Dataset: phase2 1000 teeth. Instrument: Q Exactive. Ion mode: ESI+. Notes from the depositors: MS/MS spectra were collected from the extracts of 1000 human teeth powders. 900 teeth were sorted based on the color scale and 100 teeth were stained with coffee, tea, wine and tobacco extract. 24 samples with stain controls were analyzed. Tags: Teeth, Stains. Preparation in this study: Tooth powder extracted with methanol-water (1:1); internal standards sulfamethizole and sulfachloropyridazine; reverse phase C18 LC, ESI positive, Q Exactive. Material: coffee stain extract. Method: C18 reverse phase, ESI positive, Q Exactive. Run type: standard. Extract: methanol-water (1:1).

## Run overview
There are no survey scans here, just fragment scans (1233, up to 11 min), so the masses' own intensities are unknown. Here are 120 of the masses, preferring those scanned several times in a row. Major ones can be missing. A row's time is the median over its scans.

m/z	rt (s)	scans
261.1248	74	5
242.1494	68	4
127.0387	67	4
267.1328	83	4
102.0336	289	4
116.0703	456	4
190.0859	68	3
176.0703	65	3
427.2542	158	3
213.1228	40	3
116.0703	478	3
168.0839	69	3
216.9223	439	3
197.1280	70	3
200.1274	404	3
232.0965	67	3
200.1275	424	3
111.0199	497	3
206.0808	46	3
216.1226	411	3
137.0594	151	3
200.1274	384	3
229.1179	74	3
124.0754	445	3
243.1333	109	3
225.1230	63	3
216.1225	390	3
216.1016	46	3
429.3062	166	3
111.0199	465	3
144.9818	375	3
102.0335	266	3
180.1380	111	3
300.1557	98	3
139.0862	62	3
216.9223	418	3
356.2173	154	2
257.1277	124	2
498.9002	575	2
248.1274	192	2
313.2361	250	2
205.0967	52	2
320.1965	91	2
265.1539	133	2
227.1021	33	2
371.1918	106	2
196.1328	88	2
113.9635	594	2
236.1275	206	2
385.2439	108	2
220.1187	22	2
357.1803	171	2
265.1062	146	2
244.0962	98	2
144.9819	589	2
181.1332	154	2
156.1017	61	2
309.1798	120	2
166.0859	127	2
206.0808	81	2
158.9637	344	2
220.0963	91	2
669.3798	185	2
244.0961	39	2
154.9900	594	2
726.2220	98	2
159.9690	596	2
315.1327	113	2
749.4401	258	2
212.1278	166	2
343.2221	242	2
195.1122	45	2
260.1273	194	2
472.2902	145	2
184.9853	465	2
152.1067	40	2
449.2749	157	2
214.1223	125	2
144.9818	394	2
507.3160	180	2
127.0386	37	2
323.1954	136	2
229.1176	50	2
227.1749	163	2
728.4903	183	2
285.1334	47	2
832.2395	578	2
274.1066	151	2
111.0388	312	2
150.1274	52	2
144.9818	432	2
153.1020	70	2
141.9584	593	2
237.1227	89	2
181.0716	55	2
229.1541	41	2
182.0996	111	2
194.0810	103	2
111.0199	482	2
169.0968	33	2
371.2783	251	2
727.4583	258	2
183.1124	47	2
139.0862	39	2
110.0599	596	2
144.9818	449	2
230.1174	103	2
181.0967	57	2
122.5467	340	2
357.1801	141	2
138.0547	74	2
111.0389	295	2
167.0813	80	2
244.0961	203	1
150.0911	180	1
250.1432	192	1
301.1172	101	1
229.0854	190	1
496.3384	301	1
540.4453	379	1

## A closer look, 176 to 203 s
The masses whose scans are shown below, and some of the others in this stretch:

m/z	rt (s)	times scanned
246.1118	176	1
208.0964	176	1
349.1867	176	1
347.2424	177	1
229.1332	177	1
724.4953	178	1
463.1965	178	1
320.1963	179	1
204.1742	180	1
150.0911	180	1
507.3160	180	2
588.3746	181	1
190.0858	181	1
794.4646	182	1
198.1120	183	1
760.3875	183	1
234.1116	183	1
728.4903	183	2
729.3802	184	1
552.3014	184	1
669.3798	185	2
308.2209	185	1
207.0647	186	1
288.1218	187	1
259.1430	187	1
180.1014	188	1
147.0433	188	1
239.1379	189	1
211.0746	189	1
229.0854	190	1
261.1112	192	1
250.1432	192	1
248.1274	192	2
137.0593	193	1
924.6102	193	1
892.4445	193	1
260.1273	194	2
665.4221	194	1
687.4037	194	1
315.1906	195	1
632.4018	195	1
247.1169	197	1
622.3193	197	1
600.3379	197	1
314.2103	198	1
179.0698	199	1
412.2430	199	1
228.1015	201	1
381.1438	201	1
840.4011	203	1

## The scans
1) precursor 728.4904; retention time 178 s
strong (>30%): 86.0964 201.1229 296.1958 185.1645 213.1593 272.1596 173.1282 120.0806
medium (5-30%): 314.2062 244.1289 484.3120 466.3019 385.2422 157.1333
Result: Ion C35H66N7O9+, likely [M+H]+ of C35H65N7O9; structure open.
Fragment ions:
m/z 86.0964 C5H12N+
m/z 120.0806 C8H10N+
m/z 157.1333 C8H17N2O+
m/z 173.1282 C8H17N2O2+
m/z 185.1645 C10H21N2O+
m/z 201.1229 C9H17N2O3+
m/z 213.1593 C11H21N2O2+
m/z 244.1289 C10H18N3O4+
m/z 272.1596 C12H22N3O4+
m/z 296.1958 C15H26N3O3+
m/z 314.2062 C15H28N3O4+
m/z 385.2422 C17H37O9+
m/z 484.3120 C23H42N5O6+

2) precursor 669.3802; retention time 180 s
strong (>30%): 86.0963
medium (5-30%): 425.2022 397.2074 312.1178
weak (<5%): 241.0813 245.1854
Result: Ion C31H53N6O10+, likely [M+H]+ of C31H52N6O10; structure open.
Fragment ions:
m/z 86.0963 C5H12N+
m/z 241.0813 C10H13N2O5+
m/z 245.1854 C12H25N2O3+
m/z 312.1178 C13H18N3O6+
m/z 425.2022 C19H29N4O7+

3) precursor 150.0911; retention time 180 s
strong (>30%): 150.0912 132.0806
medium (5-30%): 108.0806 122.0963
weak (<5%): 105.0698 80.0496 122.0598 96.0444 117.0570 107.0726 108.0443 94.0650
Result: Composition C9H12NO+; not identified further.
Fragment ions:
m/z 80.0496 C5H6N+
m/z 94.0650 C6H8N+
m/z 96.0444 C5H6NO+
m/z 105.0698 C8H9+
m/z 108.0443 C6H6NO+
m/z 108.0806 C7H10N+
m/z 122.0598 C7H8NO+
m/z 122.0963 C8H12N+
m/z 132.0806 C9H10N+
m/z 150.0912 C9H12NO+ (precursor)

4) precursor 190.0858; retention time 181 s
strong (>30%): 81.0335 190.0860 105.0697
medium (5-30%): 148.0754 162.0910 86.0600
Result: Composition C11H12NO2+; not identified further.
Fragment ions:
m/z 81.0335 C5H5O+
m/z 86.0600 C4H8NO+
m/z 105.0697 C8H9+
m/z 148.0754 C9H10NO+
m/z 162.0910 C10H12NO+
m/z 190.0860 C11H12NO2+ (precursor)

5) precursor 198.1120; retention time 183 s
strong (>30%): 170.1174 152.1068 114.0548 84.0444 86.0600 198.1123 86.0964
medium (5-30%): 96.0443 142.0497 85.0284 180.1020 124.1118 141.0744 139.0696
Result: Composition C10H16NO3+; not identified further.
Fragment ions:
m/z 84.0444 C4H6NO+
m/z 85.0284 C4H5O2+
m/z 86.0600 C4H8NO+
m/z 86.0964 C5H12N+
m/z 96.0443 C5H6NO+
m/z 114.0548 C5H8NO2+
m/z 124.1118 C8H14N+
m/z 142.0497 C6H8NO3+
m/z 152.1068 C9H14NO+
m/z 170.1174 C9H16NO2+
m/z 180.1020 C10H14NO2+
m/z 198.1123 C10H16NO3+ (precursor)

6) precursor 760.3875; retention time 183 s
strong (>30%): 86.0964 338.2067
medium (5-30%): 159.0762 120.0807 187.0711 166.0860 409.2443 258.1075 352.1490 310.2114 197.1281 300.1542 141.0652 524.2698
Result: Low-mass fragments fit 159.0762 C6H11N2O3+, 141.0652 C6H9N2O2+, 120.0807 C8H10N+, 86.0964 C5H12N+. Formula: undetermined. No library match.

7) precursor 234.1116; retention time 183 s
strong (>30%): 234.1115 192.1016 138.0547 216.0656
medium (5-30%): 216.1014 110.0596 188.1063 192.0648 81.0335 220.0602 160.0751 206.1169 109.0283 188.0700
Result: Composition C13H16NO3+; not identified further.
Fragment ions:
m/z 81.0335 C5H5O+
m/z 109.0283 C6H5O2+
m/z 110.0596 C6H8NO+
m/z 138.0547 C7H8NO2+
m/z 160.0751 C10H10NO+
m/z 188.0700 C11H10NO2+
m/z 188.1063 C12H14NO+
m/z 192.0648 C10H10NO3+
m/z 192.1016 C11H14NO2+
m/z 206.1169 C12H16NO2+
m/z 216.1014 C13H14NO2+
m/z 234.1115 C13H16NO3+ (precursor)

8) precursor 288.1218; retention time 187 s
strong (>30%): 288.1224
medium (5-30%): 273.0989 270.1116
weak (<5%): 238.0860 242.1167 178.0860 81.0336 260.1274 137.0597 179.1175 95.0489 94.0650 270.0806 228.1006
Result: Composition C16H18NO4+; not identified further.
Fragment ions:
m/z 81.0336 C5H5O+
m/z 94.0650 C6H8N+
m/z 95.0489 C6H7O+
m/z 137.0597 C8H9O2+
m/z 178.0860 C10H12NO2+
m/z 228.1006 C14H14NO2+
m/z 238.0860 C15H12NO2+
m/z 242.1167 C15H16NO2+
m/z 260.1274 C15H18NO3+
m/z 270.1116 C16H16NO3+
m/z 273.0989 C15H15NO4+•
m/z 288.1224 C16H18NO4+ (precursor)

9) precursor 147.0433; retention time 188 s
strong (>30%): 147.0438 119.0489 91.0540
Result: Composition C9H7O2+; not identified further.
Fragment ions:
m/z 91.0540 C7H7+
m/z 119.0489 C8H7O+
m/z 147.0438 C9H7O2+ (precursor)

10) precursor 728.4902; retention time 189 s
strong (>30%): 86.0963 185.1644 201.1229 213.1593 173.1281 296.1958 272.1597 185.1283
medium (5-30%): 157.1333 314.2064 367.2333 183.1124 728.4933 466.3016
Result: Ion C35H66N7O9+, likely [M+H]+ of C35H65N7O9; structure open.
Fragment ions:
m/z 86.0963 C5H12N+
m/z 157.1333 C8H17N2O+
m/z 173.1281 C8H17N2O2+
m/z 183.1124 C9H15N2O2+
m/z 185.1283 C9H17N2O2+
m/z 185.1644 C10H21N2O+
m/z 201.1229 C9H17N2O3+
m/z 213.1593 C11H21N2O2+
m/z 272.1597 C12H22N3O4+
m/z 296.1958 C15H26N3O3+
m/z 314.2064 C15H28N3O4+
m/z 728.4933 C35H66N7O9+ (precursor)

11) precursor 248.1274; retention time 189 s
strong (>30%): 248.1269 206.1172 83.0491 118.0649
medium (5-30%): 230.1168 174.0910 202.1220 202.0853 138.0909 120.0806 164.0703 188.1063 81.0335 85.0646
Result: Ion C14H18NO3+, likely [M+H]+ of C14H17NO3; structure open.
Fragment ions:
m/z 81.0335 C5H5O+
m/z 83.0491 C5H7O+
m/z 85.0646 C5H9O+
m/z 118.0649 C8H8N+
m/z 120.0806 C8H10N+
m/z 138.0909 C8H12NO+
m/z 164.0703 C9H10NO2+
m/z 174.0910 C11H12NO+
m/z 188.1063 C12H14NO+
m/z 202.0853 C12H12NO2+
m/z 202.1220 C13H16NO+
m/z 206.1172 C12H16NO2+
m/z 230.1168 C14H16NO2+
m/z 248.1269 C14H18NO3+ (precursor)

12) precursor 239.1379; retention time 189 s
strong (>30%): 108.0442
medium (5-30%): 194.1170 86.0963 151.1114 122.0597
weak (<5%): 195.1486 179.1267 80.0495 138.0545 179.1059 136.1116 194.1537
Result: Best ion formula, uncertain: C12H19N2O3+.
Fragment ions:
m/z 80.0495 C5H6N+
m/z 86.0963 C5H12N+
m/z 108.0442 C6H6NO+
m/z 122.0597 C7H8NO+
m/z 136.1116 C9H14N+
m/z 138.0545 C7H8NO2+
m/z 151.1114 C10H15O+
m/z 179.1059 C11H15O2+
m/z 194.1170 C11H16NO2+
m/z 195.1486 C11H19N2O+

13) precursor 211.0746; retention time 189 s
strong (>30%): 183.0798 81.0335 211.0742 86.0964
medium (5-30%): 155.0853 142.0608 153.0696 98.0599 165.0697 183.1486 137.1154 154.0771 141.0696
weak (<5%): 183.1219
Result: Mass differences fit CO to 183.0798, CH2O2 to 165.0697. Low-mass fragments fit 155.0853 C12H11+, 141.0696 C11H9+, 86.0964 C5H12N+, 81.0335 C5H5O+. Formula: undetermined. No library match.

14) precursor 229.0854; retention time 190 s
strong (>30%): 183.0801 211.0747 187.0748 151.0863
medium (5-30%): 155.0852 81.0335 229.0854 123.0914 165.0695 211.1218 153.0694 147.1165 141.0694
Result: Ion C14H13O3+, likely [M+H]+ of C14H12O3; structure open.
Fragment ions:
m/z 81.0335 C5H5O+
m/z 141.0694 C11H9+
m/z 153.0694 C12H9+
m/z 155.0852 C12H11+
m/z 165.0695 C13H9+
m/z 183.0801 C13H11O+
m/z 187.0748 C12H11O2+
m/z 211.0747 C14H11O2+
m/z 229.0854 C14H13O3+ (precursor)

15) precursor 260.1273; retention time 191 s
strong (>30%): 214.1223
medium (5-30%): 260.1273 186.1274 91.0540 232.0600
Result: Ion C15H18NO3+, likely [M+H]+ of C15H17NO3; structure open.
Fragment ions:
m/z 91.0540 C7H7+
m/z 186.1274 C13H16N+
m/z 214.1223 C14H16NO+
m/z 260.1273 C15H18NO3+ (precursor)

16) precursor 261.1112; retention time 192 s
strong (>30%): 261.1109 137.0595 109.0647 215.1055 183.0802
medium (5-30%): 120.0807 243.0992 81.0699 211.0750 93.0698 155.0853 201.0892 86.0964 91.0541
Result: Precursor ion composition C15H17O4+; no structure assigned.
Fragment ions:
m/z 81.0699 C6H9+
m/z 91.0541 C7H7+
m/z 93.0698 C7H9+
m/z 109.0647 C7H9O+
m/z 137.0595 C8H9O2+
m/z 155.0853 C12H11+
m/z 183.0802 C13H11O+
m/z 211.0750 C14H11O2+
m/z 215.1055 C14H15O2+
m/z 261.1109 C15H17O4+ (precursor)

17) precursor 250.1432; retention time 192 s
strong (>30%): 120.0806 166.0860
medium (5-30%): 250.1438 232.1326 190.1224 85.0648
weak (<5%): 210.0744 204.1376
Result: Composition C14H20NO3+; not identified further.
Fragment ions:
m/z 85.0648 C5H9O+
m/z 120.0806 C8H10N+
m/z 166.0860 C9H12NO2+
m/z 190.1224 C12H16NO+
m/z 204.1376 C13H18NO+
m/z 232.1326 C14H18NO2+
m/z 250.1438 C14H20NO3+ (precursor)

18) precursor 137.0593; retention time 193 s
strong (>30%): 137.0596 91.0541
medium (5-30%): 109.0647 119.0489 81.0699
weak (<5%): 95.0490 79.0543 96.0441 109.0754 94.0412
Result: Composition C8H9O2+; not identified further.
Fragment ions:
m/z 79.0543 C6H7+
m/z 81.0699 C6H9+
m/z 91.0541 C7H7+
m/z 95.0490 C6H7O+
m/z 109.0647 C7H9O+
m/z 119.0489 C8H7O+
m/z 137.0596 C8H9O2+ (precursor)

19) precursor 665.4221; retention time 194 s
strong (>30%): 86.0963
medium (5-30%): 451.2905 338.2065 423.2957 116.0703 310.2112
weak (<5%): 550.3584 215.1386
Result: Ion C33H57N6O8+, likely [M+H]+ of C33H56N6O8; structure open.
Fragment ions:
m/z 86.0963 C5H12N+
m/z 116.0703 C5H10NO2+
m/z 215.1386 C10H19N2O3+
m/z 310.2112 C16H28N3O3+
m/z 338.2065 C17H28N3O4+
m/z 451.2905 C23H39N4O5+
m/z 550.3584 C28H48N5O6+

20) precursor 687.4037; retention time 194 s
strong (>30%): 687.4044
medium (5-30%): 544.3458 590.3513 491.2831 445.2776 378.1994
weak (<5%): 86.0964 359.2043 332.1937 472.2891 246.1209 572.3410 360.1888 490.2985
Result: Appears at about the same time as scan 19, and together they fit one molecule, C33H56N6O8, as [M+H]+ there and [M+Na]+ here. The ion is then C33H56N6NaO8+.
Fragment ions:
m/z 86.0964 C5H12N+
m/z 246.1209 C11H17N3NaO2+
m/z 332.1937 C16H27N3NaO3+
m/z 360.1888 C17H27N3NaO4+
m/z 378.1994 C17H29N3NaO5+
m/z 490.2985 C23H41N5NaO5+
m/z 544.3458 C27H47N5NaO5+
m/z 590.3513 C28H49N5NaO7+
m/z 687.4044 C33H56N6NaO8+ (precursor)

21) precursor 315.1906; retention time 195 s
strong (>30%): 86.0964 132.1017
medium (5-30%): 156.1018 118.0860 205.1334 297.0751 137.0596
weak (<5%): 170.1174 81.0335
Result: Ion C15H27N2O5+, likely [M+H]+ of C15H26N2O5; structure open.
Fragment ions:
m/z 81.0335 C5H5O+
m/z 86.0964 C5H12N+
m/z 118.0860 C5H12NO2+
m/z 132.1017 C6H14NO2+
m/z 137.0596 C8H9O2+
m/z 156.1018 C8H14NO2+
m/z 170.1174 C9H16NO2+
m/z 205.1334 C12H17N2O+

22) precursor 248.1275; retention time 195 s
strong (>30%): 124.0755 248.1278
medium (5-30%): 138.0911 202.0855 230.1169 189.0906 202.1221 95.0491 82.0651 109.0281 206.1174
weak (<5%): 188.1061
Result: Composition C14H18NO3+; not identified further.
Fragment ions:
m/z 82.0651 C5H8N+
m/z 95.0491 C6H7O+
m/z 109.0281 C6H5O2+
m/z 124.0755 C7H10NO+
m/z 138.0911 C8H12NO+
m/z 188.1061 C12H14NO+
m/z 189.0906 C12H13O2+
m/z 202.0855 C12H12NO2+
m/z 202.1221 C13H16NO+
m/z 206.1174 C12H16NO2+
m/z 230.1169 C14H16NO2+
m/z 248.1278 C14H18NO3+ (precursor)

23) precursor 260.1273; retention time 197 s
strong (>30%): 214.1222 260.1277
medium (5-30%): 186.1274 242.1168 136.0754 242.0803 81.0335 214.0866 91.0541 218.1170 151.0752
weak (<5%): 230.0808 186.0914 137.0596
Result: Ion C15H18NO3+, likely [M+H]+ of C15H17NO3; structure open.
Fragment ions:
m/z 81.0335 C5H5O+
m/z 91.0541 C7H7+
m/z 136.0754 C8H10NO+
m/z 137.0596 C8H9O2+
m/z 151.0752 C9H11O2+
m/z 186.0914 C12H12NO+
m/z 186.1274 C13H16N+
m/z 214.0866 C13H12NO2+
m/z 214.1222 C14H16NO+
m/z 218.1170 C13H16NO2+
m/z 230.0808 C13H12NO3+
m/z 242.1168 C15H16NO2+
m/z 260.1277 C15H18NO3+ (precursor)

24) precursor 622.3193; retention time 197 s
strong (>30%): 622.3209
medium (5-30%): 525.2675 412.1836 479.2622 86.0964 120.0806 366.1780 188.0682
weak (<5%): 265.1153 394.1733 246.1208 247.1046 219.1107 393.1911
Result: Ion C31H45N5NaO7+, likely [M+Na]+ of C31H45N5O7; structure open.
Fragment ions:
m/z 86.0964 C5H12N+
m/z 120.0806 C8H10N+
m/z 188.0682 C9H11NNaO2+
m/z 219.1107 C10H16N2NaO2+
m/z 246.1208 C11H17N3NaO2+
m/z 247.1046 C11H16N2NaO3+
m/z 265.1153 C11H18N2NaO4+
m/z 366.1780 C19H25N3NaO3+
m/z 394.1733 C20H25N3NaO4+
m/z 412.1836 C20H27N3NaO5+
m/z 479.2622 C25H36N4NaO4+
m/z 525.2675 C26H38N4NaO6+
m/z 622.3209 C31H45N5NaO7+ (precursor)
Ranked candidates for C31H45N5O7 [M+Na]+:
CCC(C)C(NC(=O)C(Cc1ccccc1)NC(=O)C(CC(C)C)NC(=O)C1CCC(=O)N1)C(=O)N1CCCC1C(=O)O (in silico) 8%
CCC(C)C(NC(=O)C1CCC(=O)N1)C(=O)NC(Cc1ccccc1)C(=O)NC(C(=O)N1CCCC1C(=O)O)C(C)CC (in silico) 6%
something else 86%

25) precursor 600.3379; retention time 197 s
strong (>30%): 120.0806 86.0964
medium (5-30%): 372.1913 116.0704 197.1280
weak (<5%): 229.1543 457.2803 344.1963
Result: Comes out with scan 24, and the two masses fit one molecule, C31H45N5O7, as [M+Na]+ there and [M+H]+ here. The ion is then C31H46N5O7+.
Fragment ions:
m/z 86.0964 C5H12N+
m/z 116.0704 C5H10NO2+
m/z 120.0806 C8H10N+
m/z 197.1280 C10H17N2O2+
m/z 229.1543 C11H21N2O3+
m/z 344.1963 C19H26N3O3+
m/z 372.1913 C20H26N3O4+
m/z 457.2803 C25H37N4O4+
Ranked candidates for C31H45N5O7 [M+H]+:
CCC(C)C(NC(=O)C(Cc1ccccc1)NC(=O)C(CC(C)C)NC(=O)C1CCC(=O)N1)C(=O)N1CCCC1C(=O)O (in silico) 9%
CCC(C)C(NC(=O)C1CCC(=O)N1)C(=O)NC(Cc1ccccc1)C(=O)NC(C(=O)N1CCCC1C(=O)O)C(C)CC (in silico) 7%
something else 84%

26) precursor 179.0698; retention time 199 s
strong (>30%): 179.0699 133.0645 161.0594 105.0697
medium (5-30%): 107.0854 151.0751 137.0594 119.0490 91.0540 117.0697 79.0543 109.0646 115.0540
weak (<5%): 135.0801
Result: Composition C10H11O3+; not identified further.
Fragment ions:
m/z 79.0543 C6H7+
m/z 91.0540 C7H7+
m/z 105.0697 C8H9+
m/z 107.0854 C8H11+
m/z 109.0646 C7H9O+
m/z 115.0540 C9H7+
m/z 117.0697 C9H9+
m/z 119.0490 C8H7O+
m/z 133.0645 C9H9O+
m/z 135.0801 C9H11O+
m/z 137.0594 C8H9O2+
m/z 151.0751 C9H11O2+
m/z 161.0594 C10H9O2+
m/z 179.0699 C10H11O3+ (precursor)

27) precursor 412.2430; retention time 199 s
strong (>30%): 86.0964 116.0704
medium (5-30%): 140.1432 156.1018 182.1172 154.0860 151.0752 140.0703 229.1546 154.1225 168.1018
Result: Ion C20H34N3O6+, likely [M+H]+ of C20H33N3O6; structure open.
Fragment ions:
m/z 86.0964 C5H12N+
m/z 116.0704 C5H10NO2+
m/z 140.0703 C7H10NO2+
m/z 140.1432 C9H18N+
m/z 151.0752 C9H11O2+
m/z 154.0860 C8H12NO2+
m/z 154.1225 C9H16NO+
m/z 156.1018 C8H14NO2+
m/z 168.1018 C9H14NO2+
m/z 182.1172 C10H16NO2+
m/z 229.1546 C11H21N2O3+

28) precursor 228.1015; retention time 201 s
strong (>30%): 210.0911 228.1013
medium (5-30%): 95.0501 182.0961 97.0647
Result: Ion C14H14NO2+, likely [M+H]+ of C14H13NO2; structure open.
Fragment ions:
m/z 97.0647 C6H9O+
m/z 182.0961 C13H12N+
m/z 210.0911 C14H12NO+
m/z 228.1013 C14H14NO2+ (precursor)

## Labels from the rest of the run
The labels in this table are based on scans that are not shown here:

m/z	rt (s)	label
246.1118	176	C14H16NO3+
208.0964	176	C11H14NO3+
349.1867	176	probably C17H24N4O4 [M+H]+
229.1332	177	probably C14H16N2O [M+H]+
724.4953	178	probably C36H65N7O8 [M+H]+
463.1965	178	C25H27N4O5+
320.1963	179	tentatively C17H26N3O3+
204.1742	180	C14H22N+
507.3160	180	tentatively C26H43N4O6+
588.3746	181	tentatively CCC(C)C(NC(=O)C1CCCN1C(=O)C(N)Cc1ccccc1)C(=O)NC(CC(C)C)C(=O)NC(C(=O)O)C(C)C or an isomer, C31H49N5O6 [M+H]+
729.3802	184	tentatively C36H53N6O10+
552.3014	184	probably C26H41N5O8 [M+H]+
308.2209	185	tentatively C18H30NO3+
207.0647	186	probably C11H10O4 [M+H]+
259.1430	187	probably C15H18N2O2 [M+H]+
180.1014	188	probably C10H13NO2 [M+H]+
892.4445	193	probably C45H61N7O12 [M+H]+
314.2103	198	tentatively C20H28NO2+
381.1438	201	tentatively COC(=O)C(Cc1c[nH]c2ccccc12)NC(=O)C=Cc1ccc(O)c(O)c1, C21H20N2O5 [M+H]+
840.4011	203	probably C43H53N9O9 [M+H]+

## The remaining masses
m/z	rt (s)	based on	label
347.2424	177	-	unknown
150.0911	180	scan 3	C9H12NO+
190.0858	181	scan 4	C11H12NO2+
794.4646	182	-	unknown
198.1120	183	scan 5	C10H16NO3+
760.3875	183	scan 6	unknown
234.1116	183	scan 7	C13H16NO3+
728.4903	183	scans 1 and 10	probably C35H65N7O9 [M+H]+
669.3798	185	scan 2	probably C31H52N6O10 [M+H]+
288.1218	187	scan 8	C16H18NO4+
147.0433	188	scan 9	C9H7O2+
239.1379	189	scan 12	tentatively C12H19N2O3+
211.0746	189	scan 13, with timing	probably [M+H-H2O]+ of the molecule that gives 229.0854 (C14H12O3)
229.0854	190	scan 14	probably C14H12O3 [M+H]+
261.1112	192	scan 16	C15H17O4+
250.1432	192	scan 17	C14H20NO3+
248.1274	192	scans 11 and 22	probably C14H17NO3 [M+H]+
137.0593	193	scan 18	C8H9O2+
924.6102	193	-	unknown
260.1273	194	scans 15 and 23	probably C15H17NO3 [M+H]+
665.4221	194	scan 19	probably C33H56N6O8 [M+H]+
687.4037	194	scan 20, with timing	probably [M+Na]+ of the molecule that gives 665.4221 (C33H56N6O8)
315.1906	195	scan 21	probably C15H26N2O5 [M+H]+
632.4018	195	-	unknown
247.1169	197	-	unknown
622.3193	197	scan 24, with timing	probably [M+Na]+ of the molecule that gives 600.3379 (C31H45N5O7)
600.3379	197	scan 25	probably C31H45N5O7 [M+H]+
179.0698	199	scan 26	C10H11O3+
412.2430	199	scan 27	probably C20H33N3O6 [M+H]+
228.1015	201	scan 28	probably C14H13NO2 [M+H]+

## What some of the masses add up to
- At 190 s, 2 masses probably come from one molecule, C14H12O3: 229.0854 [M+H]+ and 211.0746 [M+H-H2O]+.
- At 194 s, 2 masses probably come from one molecule, C33H56N6O8: 665.4221 [M+H]+ and 687.4037 [M+Na]+.
- At 197 s, 2 masses probably come from one molecule, C31H45N5O7: 600.3379 [M+H]+ and 622.3193 [M+Na]+.